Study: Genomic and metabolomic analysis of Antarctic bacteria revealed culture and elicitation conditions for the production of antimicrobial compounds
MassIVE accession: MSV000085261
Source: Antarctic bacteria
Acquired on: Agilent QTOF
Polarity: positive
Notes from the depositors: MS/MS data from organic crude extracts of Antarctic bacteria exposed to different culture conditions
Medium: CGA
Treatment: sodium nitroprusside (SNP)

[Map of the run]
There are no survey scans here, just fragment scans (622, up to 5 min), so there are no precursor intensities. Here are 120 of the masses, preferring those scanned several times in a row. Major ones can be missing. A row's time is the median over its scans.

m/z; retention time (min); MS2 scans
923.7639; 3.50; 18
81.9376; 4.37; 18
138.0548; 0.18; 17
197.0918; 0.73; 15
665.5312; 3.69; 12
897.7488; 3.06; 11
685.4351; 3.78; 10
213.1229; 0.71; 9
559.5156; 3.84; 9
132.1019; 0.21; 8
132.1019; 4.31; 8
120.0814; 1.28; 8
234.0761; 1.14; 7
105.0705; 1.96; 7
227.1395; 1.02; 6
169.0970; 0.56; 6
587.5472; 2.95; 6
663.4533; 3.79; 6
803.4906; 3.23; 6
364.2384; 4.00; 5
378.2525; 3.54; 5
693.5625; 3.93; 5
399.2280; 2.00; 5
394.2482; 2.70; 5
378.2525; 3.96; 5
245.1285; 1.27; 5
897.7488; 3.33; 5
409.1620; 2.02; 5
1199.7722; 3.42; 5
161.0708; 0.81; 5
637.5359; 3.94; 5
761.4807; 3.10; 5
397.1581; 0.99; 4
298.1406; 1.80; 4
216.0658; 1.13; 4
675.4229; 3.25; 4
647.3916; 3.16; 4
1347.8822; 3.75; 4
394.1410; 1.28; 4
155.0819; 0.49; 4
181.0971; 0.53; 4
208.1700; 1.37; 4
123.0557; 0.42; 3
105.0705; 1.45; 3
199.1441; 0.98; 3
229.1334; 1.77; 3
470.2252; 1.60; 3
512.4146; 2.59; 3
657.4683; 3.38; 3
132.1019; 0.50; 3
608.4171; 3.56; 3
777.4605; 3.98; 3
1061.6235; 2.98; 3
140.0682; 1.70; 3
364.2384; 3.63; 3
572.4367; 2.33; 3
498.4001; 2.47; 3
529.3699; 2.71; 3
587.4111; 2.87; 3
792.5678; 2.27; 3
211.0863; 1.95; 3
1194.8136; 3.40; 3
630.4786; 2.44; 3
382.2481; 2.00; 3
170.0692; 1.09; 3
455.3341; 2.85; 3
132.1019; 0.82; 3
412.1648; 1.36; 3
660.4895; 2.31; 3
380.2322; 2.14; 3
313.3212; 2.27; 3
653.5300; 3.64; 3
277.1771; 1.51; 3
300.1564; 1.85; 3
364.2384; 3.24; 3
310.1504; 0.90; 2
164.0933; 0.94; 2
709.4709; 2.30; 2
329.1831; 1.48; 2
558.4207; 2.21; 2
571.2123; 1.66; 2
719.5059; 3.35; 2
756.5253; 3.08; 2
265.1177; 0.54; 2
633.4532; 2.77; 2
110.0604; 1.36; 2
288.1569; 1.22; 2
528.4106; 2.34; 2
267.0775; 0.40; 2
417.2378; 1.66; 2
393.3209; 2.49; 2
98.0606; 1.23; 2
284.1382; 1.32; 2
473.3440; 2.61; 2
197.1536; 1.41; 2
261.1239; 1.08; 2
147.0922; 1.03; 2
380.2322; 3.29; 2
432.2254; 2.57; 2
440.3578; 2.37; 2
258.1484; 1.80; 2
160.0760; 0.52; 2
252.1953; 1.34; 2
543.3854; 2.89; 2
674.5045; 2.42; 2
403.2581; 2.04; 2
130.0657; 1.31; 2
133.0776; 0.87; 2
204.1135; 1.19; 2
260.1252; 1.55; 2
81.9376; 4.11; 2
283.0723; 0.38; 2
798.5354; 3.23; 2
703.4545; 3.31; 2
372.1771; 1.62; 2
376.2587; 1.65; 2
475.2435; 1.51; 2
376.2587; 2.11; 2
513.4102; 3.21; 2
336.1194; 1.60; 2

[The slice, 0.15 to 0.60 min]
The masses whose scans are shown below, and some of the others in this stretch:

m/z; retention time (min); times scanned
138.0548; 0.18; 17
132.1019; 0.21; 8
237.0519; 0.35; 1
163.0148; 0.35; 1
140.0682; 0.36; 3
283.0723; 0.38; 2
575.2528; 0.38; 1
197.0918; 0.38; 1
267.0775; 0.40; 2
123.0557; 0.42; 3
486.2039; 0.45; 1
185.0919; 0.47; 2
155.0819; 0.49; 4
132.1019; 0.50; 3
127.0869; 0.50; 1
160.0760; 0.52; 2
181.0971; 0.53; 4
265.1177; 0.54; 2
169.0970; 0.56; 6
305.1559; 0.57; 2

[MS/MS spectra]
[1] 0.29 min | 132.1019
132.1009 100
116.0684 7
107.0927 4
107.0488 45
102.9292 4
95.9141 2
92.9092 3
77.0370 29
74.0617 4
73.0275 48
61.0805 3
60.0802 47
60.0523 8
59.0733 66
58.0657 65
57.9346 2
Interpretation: C6H14NO2+; most likely C6H13NO2 as [M+H]+. No structure assigned.
Candidates for C6H13NO2 [M+H]+, with the chance of each:
- Beta-alanine betaine, C[N+](C)(C)CCC(=O)[O-] (0.55)
- other (0.45)
Annotated peaks:
- 132.1009 precursor
- 73.0275 C3H5O2+ (C3H9N lost)
- 60.0802 C3H10N+ (C3H4O2 lost)
- 58.0657 C3H8N+ (C3H6O2 lost)

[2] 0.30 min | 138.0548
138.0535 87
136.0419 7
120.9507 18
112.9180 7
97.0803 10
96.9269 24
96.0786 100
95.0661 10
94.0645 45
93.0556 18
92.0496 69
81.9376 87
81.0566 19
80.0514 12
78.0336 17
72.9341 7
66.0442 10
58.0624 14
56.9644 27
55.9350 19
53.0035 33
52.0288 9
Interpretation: The ion is C7H8NO2+. Some main peaks are unassigned, so the spectrum may be mixed.

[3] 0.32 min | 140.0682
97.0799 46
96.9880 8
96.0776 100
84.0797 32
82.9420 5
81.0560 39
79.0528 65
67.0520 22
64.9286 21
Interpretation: Tentative composition C5H11NNaO2+. A better scan would help confirm this.
Annotated peaks:
- 96.0776 C4H11NNa+ (CO2 lost)

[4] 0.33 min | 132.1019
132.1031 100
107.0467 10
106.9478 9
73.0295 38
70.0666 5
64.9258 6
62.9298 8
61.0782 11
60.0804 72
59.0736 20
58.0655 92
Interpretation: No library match. Candidate ion formulas, none certain: C6H14NO2+ 0.45. Neutral losses: C3H9N to 73.0295. Fragments with one fitting formula: 73.0295 C3H5O2+, 60.0804 C3H10N+, 58.0655 C3H8N+.

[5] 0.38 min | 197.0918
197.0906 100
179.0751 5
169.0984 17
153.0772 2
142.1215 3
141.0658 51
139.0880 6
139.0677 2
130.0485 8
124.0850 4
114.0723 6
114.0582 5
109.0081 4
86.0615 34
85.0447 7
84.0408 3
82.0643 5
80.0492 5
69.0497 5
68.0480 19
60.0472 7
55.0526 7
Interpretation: The ion is C9H13N2O3+. A better scan would help confirm this.

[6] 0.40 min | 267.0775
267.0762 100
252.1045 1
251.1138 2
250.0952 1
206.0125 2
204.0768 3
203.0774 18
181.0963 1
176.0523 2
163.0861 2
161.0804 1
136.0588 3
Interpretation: Tentative composition C10H16N2NaO3S+. A better scan would help confirm this.
Candidates for C10H16N2O3S [M+Na]+, with the chance of each:
- Cyclo(L-Pro-OMet), C[S+]([O-])CCC1NC(=O)C2CCCN2C1=O (0.26)
- other (0.74)
Annotated peaks:
- 267.0762 precursor
- 203.0774 C9H12N2NaO2+ (CH4OS lost)
- 181.0963 C9H13N2O2+ (CH3NaOS lost)
- 176.0523 C10H10NS+
- 163.0861 C9H11N2O+

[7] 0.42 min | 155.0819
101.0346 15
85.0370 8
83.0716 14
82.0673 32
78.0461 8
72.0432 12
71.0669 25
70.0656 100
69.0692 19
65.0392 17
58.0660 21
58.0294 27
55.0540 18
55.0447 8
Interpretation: [M+H]+ of C7H10N2O2; a weak lead is Cyclo-prolylglycine, O=C1NCC(=O)N2CCCC12 or something close to it. Class: Carboxylic acids and derivatives.
Annotated peaks:
- 101.0346 C3H5N2O2+ (C4H6 lost)
- 72.0432 C3H6NO+ (C4H5NO lost)
- 70.0656 C4H8N+ (C3H3NO2 lost)
- 69.0692 C5H9+ (C2H2N2O2 lost)
- 65.0392 C5H5+ (C2H6N2O2 lost)
- 58.0660 C3H8N+ (C4H3NO2 lost)
- 58.0294 C2H4NO+ (C5H7NO lost)
- 55.0540 C4H7+

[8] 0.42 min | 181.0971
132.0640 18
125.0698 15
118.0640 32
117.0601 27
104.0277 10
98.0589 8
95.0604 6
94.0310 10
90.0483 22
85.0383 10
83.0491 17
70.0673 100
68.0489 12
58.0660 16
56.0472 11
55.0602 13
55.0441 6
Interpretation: The ion is C9H13N2O2+. A better scan would help confirm this. Some main peaks are unassigned, so the spectrum may be mixed.

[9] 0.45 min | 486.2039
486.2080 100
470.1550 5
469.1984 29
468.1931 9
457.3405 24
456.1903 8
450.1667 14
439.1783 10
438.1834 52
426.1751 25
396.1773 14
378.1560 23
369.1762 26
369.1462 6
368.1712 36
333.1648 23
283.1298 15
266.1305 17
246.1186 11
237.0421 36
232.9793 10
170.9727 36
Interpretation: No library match. Candidate ion formulas, none certain: C25H32N3O5S+ 0.14. Neutral losses: H2O to 468.1931, CH2O to 456.1903.

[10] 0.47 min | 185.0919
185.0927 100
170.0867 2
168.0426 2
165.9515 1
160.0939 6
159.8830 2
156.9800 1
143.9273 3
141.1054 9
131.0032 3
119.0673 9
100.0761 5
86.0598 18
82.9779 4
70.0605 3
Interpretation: The ion is C8H13N2O3+. A better scan would help confirm this.

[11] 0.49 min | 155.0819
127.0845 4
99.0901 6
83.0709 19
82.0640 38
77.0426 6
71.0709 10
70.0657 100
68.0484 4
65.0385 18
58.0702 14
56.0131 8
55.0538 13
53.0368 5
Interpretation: [M+H]+ of C7H10N2O2; probably Cyclo-prolylglycine, O=C1NCC(=O)N2CCCC12 or a near isomer. A better scan would help confirm this.
Annotated peaks:
- 99.0901 C5H11N2+ (C2O2 lost)
- 82.0640 C5H8N+ (C2H3NO2 lost)
- 70.0657 C4H8N+ (C3H3NO2 lost)
- 68.0484 C4H6N+ (C3H5NO2 lost)
- 65.0385 C5H5+ (C2H6N2O2 lost)
- 56.0131 C2H2NO+ (C5H9NO lost)
- 55.0538 C4H7+
- 53.0368 C4H5+

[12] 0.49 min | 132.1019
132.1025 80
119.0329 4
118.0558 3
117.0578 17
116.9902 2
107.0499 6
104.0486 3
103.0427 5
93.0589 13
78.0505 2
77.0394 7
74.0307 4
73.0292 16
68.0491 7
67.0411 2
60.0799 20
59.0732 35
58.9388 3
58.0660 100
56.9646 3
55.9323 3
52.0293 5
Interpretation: C6H14NO2+; most likely C6H13NO2 as [M+H]+. No structure assigned.
Candidates for C6H13NO2 [M+H]+, with the chance of each:
- Beta-alanine betaine, C[N+](C)(C)CCC(=O)[O-] (0.54)
- other (0.46)
Annotated peaks:
- 132.1025 precursor
- 73.0292 C3H5O2+ (C3H9N lost)
- 68.0491 C4H6N+
- 60.0799 C3H10N+ (C3H4O2 lost)
- 58.0660 C3H8N+ (C3H6O2 lost)

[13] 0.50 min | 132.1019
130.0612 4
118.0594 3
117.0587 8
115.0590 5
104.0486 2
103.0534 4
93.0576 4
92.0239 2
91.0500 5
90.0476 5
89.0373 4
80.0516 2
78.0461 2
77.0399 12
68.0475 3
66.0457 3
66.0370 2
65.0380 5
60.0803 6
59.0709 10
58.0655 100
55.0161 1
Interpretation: The ion is C6H14NO2+. A better scan would help confirm this.
Annotated peaks:
- 65.0380 C5H5+
- 60.0803 C3H10N+ (C3H4O2 lost)
- 58.0655 C3H8N+ (C3H6O2 lost)

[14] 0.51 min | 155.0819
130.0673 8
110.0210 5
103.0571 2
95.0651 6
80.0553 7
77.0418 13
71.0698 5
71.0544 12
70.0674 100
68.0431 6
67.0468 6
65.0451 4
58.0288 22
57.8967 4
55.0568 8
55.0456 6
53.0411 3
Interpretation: The ion is C7H11N2O2+. A better scan would help confirm this. Some main peaks are unassigned, so the spectrum may be mixed.

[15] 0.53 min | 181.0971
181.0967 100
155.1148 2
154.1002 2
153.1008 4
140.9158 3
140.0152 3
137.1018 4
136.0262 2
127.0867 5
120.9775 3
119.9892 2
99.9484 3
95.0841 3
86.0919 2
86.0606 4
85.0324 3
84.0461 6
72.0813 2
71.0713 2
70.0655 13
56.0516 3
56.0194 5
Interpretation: Tentative composition C9H13N2O2+.

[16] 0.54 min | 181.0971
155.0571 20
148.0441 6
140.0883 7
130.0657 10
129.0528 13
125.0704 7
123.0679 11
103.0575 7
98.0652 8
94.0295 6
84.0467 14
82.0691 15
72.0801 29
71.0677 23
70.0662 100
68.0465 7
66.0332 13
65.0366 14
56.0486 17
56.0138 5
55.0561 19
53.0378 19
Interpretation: Tentative composition C9H13N2O2+.
Annotated peaks:
- 125.0704 C6H9N2O+ (C3H4O lost)
- 94.0295 C5H4NO+ (C4H9NO lost)
- 72.0801 C4H10N+
- 70.0662 C4H8N+
- 66.0332 C4H4N+
- 56.0486 C3H6N+
- 56.0138 C2H2NO+
- 53.0378 C4H5+

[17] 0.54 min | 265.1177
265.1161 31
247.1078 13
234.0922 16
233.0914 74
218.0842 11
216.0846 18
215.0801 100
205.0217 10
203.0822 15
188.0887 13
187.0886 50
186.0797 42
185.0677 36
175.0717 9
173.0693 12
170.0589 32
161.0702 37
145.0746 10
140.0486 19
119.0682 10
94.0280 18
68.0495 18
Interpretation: C13H17N2O4+; most likely C13H16N2O4 as [M+H]+. No structure assigned.
Candidates for C13H16N2O4 [M+H]+, with the chance of each:
- COC(=O)c1cccnc1N1CCC(C(=O)O)CC1 (0.38)
- COC(=O)CC(O)CNc1ccc2oc(C)nc2c1 (0.04)
- other (0.58)
Annotated peaks:
- 265.1161 precursor
- 247.1078 C13H15N2O3+ (H2O lost)
- 233.0914 C12H13N2O3+ (CH4O lost)
- 215.0801 C12H11N2O2+
- 203.0822 C11H11N2O2+ (C2H6O2 lost)
- 175.0717 C6H11N2O4+ (C7H6 lost)
- 173.0693 C10H9N2O+ (C3H8O3 lost)
- 170.0589 C11H8NO+
- 161.0702 C9H9N2O+
- 145.0746 C9H9N2+
- 140.0486 C10H6N+
- 94.0280 C5H4NO+
- 68.0495 C4H6N+

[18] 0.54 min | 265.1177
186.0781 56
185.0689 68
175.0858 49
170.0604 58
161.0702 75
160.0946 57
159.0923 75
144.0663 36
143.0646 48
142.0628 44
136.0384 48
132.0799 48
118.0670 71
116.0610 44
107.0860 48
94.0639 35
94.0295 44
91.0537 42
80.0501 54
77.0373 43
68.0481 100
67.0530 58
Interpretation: C13H17N2O4+; most likely C13H16N2O4 as [M+H]+. No structure assigned. A better scan would help confirm this.
Candidates for C13H16N2O4 [M+H]+, with the chance of each:
- COC(=O)c1cccnc1N1CCC(C(=O)O)CC1 (0.27)
- COC(=O)CC(O)CNc1ccc2oc(C)nc2c1 (0.03)
- other (0.70)
Annotated peaks:
- 185.0689 C11H9N2O+
- 175.0858 C10H11N2O+ (C3H6O3 lost)
- 170.0604 C11H8NO+
- 161.0702 C9H9N2O+
- 159.0923 C10H11N2+
- 144.0663 C6H10NO3+
- 136.0384 C7H6NO2+
- 132.0799 C9H10N+
- 107.0860 C8H11+
- 94.0639 C6H8N+
- 94.0295 C5H4NO+
- 91.0537 C7H7+
- 80.0501 C5H6N+
- 77.0373 C6H5+
- 68.0481 C4H6N+
- 67.0530 C5H7+

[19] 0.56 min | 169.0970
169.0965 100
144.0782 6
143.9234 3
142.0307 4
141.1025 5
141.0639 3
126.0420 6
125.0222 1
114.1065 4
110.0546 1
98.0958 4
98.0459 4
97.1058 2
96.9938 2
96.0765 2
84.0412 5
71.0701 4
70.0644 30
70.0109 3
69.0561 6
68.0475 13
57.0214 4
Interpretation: C8H13N2O2+; most likely C8H12N2O2 as [M+H]+. No structure assigned.
Candidates for C8H12N2O2 [M+H]+, with the chance of each:
- Cyclo(-Ala-Pro), CC1N=C(O)C2CCCN2C1=O (0.10)
- other (0.90)
Annotated peaks:
- 169.0965 precursor
- 141.1025 C7H13N2O+ (CO lost)
- 141.0639 C6H9N2O2+ (C2H4 lost)
- 98.0958 C6H12N+ (C2HNO2 lost)
- 70.0644 C4H8N+ (C4H5NO2 lost)

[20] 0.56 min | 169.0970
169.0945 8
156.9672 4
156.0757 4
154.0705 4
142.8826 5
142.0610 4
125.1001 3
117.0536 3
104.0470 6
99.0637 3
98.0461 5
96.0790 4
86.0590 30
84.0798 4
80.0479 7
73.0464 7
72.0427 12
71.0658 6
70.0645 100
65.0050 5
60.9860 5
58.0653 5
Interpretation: C8H13N2O2+; most likely C8H12N2O2 as [M+H]+. No structure assigned.
Annotated peaks:
- 96.0790 C6H10N+ (C2H3NO2 lost)
- 86.0590 C4H8NO+ (C4H5NO lost)
- 80.0479 C5H6N+ (C3H7NO2 lost)
- 72.0427 C3H6NO+ (C5H7NO lost)
- 70.0645 C4H8N+ (C4H5NO2 lost)
- 58.0653 C3H8N+

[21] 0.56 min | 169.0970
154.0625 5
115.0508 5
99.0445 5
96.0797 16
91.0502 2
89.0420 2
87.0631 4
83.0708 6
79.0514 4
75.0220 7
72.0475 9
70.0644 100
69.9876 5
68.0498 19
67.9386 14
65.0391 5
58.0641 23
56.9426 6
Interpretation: C8H13N2O2+; most likely C8H12N2O2 as [M+H]+. No structure assigned.
Candidates for C8H12N2O2 [M+H]+, with the chance of each:
- Cyclo(-Ala-Pro), CC1N=C(O)C2CCCN2C1=O (0.26)
- other (0.74)
Annotated peaks:
- 115.0508 C4H7N2O2+ (C4H6 lost)
- 99.0445 C5H7O2+ (C3H6N2 lost)
- 96.0797 C6H10N+ (C2H3NO2 lost)
- 70.0644 C4H8N+ (C4H5NO2 lost)
- 68.0498 C4H6N+
- 65.0391 C5H5+
- 58.0641 C3H8N+

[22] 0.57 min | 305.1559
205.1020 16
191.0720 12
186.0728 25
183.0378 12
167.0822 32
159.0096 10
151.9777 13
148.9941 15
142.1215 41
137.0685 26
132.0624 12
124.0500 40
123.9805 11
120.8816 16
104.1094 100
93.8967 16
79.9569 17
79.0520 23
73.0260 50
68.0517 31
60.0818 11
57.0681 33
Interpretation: Tentative composition C12H26NaO7+. Another ion of the same compound would help confirm this. Some main peaks are unassigned, so the spectrum may be mixed.

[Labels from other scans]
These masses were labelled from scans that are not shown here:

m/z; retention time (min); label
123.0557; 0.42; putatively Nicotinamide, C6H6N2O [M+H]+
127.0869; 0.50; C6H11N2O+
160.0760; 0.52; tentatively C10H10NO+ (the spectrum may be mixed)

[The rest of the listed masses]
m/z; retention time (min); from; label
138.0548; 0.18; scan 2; probably C7H8NO2+ (the spectrum may be mixed)
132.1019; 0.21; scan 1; probably C6H13NO2 [M+H]+
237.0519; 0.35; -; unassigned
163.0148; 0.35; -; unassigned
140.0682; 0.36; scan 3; tentatively C5H11NNaO2+
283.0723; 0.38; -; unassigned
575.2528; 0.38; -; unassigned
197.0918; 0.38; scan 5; probably C9H13N2O3+
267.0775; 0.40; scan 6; tentatively C10H16N2NaO3S+
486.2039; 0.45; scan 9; unassigned
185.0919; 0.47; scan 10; probably C8H13N2O3+
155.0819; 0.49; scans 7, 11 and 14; likely Cyclo-prolylglycine or an isomer, C7H10N2O2 [M+H]+
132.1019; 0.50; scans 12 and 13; probably C6H13NO2 [M+H]+
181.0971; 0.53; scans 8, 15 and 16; probably C9H13N2O2+ (the spectrum may be mixed)
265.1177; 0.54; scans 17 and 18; probably C13H16N2O4 [M+H]+
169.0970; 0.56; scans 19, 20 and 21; probably C8H12N2O2 [M+H]+
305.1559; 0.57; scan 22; tentatively C12H26NaO7+ (the spectrum may be mixed)